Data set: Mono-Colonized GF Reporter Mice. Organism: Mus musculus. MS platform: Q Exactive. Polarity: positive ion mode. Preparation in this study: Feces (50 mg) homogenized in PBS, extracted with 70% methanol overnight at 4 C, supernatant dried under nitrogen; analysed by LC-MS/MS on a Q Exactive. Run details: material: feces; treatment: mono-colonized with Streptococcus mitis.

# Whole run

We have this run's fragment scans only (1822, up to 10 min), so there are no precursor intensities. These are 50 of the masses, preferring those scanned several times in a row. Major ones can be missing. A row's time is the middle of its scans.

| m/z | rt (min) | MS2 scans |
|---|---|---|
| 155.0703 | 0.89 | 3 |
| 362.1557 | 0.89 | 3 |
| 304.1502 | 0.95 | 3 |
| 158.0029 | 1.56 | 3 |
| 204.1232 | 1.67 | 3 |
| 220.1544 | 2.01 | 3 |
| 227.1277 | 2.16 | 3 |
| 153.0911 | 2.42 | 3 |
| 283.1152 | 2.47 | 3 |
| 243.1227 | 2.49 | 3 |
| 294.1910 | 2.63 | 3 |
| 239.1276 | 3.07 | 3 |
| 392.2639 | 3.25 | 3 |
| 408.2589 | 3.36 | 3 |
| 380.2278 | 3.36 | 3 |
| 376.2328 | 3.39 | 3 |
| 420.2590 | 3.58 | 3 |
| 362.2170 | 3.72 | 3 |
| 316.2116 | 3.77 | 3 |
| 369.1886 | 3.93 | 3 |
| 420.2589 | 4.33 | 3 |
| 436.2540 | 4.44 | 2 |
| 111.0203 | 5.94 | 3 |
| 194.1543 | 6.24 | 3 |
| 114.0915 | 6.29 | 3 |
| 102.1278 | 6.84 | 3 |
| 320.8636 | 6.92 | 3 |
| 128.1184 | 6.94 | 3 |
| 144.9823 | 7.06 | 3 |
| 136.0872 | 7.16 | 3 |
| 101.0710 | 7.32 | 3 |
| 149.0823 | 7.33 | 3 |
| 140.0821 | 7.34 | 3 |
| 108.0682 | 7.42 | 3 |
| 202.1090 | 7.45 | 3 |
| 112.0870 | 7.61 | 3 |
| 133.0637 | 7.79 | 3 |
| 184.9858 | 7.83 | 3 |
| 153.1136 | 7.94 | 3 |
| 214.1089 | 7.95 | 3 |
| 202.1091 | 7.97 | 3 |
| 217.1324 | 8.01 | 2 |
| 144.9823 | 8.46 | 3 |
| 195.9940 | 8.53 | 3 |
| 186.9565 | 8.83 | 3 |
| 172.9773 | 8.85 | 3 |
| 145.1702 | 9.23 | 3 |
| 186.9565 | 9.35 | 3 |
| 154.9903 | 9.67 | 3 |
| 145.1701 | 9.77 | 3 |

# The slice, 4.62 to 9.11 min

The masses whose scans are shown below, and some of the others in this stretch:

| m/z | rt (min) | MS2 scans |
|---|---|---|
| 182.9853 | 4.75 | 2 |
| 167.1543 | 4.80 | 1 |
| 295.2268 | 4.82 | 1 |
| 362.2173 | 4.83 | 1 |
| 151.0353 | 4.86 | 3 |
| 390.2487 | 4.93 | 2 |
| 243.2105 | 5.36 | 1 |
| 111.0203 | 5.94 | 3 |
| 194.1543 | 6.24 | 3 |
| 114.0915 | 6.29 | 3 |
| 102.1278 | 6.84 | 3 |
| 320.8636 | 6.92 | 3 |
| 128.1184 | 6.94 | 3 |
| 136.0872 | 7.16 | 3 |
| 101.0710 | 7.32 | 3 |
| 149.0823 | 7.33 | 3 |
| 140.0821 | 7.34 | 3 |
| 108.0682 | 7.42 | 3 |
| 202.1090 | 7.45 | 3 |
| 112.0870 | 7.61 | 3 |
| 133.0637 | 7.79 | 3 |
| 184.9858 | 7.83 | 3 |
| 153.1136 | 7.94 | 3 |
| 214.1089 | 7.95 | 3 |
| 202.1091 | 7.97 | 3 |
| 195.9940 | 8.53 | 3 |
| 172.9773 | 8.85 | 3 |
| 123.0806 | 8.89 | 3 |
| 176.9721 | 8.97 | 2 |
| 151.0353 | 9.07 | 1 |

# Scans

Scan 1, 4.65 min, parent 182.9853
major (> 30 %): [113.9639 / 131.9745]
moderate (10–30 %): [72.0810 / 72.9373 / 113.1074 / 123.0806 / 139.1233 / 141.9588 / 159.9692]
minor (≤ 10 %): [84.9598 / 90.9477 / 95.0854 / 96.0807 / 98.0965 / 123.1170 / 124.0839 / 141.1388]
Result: Likely inorganic or metal-containing ion.

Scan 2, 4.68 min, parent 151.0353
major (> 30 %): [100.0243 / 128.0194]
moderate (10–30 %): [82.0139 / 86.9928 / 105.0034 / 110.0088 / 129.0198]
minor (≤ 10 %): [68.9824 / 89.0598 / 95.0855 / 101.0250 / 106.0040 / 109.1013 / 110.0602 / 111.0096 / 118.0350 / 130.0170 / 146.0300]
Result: Likely magnesium adduct ion: MgC5H7N2O2+.

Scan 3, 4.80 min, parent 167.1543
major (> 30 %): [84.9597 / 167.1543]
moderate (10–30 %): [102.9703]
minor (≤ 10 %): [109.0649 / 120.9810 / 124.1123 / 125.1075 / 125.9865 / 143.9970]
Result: Ion formula probably C10H19N2+. The call may need more than this one scan. Much of the strong signal is not assigned to this ion.

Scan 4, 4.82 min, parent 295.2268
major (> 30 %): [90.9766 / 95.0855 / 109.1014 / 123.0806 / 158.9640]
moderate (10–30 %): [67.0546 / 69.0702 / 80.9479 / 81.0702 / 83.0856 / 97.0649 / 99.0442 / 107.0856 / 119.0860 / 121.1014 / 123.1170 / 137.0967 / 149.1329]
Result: Likely formula C18H30O3 ([M+H]+, ion C18H31O3+).
Assigned peaks: 67.0546 C5H7+ | 69.0702 C5H9+ | 81.0702 C6H9+ | 83.0856 C6H11+ | 95.0855 C7H11+ | 97.0649 C6H9O+ | 99.0442 C5H7O2+ | 107.0856 C8H11+ | 109.1014 C8H13+ | 119.0860 C9H11+ | 123.1170 C9H15+ | 137.0967 C9H13O+ | 149.1329 C11H17+

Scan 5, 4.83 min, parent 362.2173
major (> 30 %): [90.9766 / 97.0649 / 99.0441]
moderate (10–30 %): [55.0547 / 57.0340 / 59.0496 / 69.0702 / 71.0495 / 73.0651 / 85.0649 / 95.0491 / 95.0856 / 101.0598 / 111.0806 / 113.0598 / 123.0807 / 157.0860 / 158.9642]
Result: Likely formula C17H28O7 ([M+NH4]+, ion C17H32NO7+).
Assigned peaks: 55.0547 C4H7+ | 57.0340 C3H5O+ | 59.0496 C3H7O+ | 69.0702 C5H9+ | 71.0495 C4H7O+ | 73.0651 C4H9O+ | 85.0649 C5H9O+ | 95.0491 C6H7O+ | 95.0856 C7H11+ | 97.0649 C6H9O+ | 99.0441 C5H7O2+ | 101.0598 C5H9O2+ | 111.0806 C7H11O+ | 113.0598 C6H9O2+ | 157.0860 C8H13O3+

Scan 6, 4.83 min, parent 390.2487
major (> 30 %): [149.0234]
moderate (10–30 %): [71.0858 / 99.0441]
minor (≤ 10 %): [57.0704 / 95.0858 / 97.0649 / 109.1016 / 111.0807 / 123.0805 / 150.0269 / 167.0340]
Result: Ion formula probably C19H36NO7+. The call may need more than this one scan.
Assigned peaks: 57.0704 C4H9+ | 71.0858 C5H11+ | 97.0649 C6H9O+ | 99.0441 C5H7O2+ | 149.0234 C8H5O3+ | 167.0340 C8H7O4+

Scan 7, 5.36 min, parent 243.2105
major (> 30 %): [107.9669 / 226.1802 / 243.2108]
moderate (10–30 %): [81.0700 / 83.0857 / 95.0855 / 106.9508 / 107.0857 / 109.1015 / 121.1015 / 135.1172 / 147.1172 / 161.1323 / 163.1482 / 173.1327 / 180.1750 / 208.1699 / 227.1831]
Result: Ion formula probably C18H27+. Possibly formed in the source.

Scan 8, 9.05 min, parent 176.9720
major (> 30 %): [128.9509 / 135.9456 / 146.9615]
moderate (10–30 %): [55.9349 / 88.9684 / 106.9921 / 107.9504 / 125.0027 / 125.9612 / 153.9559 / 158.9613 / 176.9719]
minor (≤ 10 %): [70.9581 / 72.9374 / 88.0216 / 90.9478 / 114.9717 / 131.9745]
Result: Likely inorganic or metal-containing ion.

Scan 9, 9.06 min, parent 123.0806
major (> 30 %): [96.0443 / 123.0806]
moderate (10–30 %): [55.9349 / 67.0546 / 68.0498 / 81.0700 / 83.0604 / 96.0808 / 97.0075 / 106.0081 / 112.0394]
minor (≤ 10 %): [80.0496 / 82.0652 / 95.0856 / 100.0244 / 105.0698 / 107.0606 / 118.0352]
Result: Likely formula C8H10O ([M+H]+, ion C8H11O+).

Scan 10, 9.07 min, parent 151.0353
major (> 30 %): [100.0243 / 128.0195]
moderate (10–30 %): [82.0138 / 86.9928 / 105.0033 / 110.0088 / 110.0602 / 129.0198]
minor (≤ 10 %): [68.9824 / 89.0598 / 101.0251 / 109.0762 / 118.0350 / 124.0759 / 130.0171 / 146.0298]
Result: Likely magnesium adduct ion: MgC5H7N2O2+.

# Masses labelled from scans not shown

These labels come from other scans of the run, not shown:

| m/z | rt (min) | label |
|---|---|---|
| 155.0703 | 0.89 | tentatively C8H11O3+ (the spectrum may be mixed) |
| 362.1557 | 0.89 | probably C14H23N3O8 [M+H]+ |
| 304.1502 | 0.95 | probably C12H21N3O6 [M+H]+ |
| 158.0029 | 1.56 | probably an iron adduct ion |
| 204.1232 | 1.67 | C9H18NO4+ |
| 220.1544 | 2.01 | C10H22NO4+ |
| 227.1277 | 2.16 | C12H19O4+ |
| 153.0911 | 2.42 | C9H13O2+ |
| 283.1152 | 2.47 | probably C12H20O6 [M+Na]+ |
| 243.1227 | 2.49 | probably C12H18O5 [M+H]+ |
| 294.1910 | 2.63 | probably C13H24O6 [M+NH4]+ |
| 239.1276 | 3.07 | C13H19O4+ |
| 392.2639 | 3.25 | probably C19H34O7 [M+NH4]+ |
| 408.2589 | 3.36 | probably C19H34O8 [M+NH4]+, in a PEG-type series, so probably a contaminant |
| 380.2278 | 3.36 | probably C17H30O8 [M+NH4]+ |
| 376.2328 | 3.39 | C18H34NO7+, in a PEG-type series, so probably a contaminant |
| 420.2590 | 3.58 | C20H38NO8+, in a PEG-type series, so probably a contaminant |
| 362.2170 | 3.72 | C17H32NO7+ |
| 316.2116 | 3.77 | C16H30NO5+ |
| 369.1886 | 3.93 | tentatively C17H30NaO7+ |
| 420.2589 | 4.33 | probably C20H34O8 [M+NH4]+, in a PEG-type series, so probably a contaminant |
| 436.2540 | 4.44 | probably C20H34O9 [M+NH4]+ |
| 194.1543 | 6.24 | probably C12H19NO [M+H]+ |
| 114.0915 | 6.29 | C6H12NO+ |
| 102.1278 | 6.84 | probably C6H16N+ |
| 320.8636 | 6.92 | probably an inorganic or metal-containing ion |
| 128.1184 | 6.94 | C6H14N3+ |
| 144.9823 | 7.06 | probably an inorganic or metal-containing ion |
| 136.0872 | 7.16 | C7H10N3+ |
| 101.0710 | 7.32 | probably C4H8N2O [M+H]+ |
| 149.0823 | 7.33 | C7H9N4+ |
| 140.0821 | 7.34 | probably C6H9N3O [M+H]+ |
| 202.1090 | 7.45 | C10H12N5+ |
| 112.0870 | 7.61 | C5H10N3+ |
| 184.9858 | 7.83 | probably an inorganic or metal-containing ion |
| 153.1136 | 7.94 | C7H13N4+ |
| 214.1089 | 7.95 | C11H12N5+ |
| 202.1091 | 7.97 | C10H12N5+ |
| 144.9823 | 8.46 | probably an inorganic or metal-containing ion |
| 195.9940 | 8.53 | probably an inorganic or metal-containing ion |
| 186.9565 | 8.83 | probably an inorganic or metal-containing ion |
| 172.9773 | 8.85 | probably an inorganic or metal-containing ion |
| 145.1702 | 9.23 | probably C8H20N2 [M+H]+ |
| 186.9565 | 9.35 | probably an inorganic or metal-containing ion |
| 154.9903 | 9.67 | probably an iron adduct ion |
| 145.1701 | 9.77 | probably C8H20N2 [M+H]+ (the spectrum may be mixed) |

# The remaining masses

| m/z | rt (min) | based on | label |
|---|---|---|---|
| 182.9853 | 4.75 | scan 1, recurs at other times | probably an inorganic or metal-containing ion (perhaps background, or a peak's tail) |
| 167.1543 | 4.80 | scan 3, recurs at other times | tentatively C10H19N2+ (the spectrum may be mixed) (perhaps background, or a peak's tail) |
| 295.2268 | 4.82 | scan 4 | probably C18H30O3 [M+H]+ |
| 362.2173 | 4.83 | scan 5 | probably C17H28O7 [M+NH4]+ |
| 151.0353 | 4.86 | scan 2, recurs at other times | probably a magnesium adduct ion (perhaps background, or a peak's tail) |
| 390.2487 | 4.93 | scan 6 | tentatively C19H36NO7+ |
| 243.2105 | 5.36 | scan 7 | tentatively C18H27+ |
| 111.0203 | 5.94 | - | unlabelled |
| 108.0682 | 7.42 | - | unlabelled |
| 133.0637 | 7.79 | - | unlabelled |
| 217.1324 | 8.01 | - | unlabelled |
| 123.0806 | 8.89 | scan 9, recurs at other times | probably C8H10O [M+H]+ (perhaps background, or a peak's tail) |
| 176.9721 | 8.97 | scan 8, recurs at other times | probably an inorganic or metal-containing ion (perhaps background, or a peak's tail) |
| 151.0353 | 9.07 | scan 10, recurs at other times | probably a magnesium adduct ion (perhaps background, or a peak's tail) |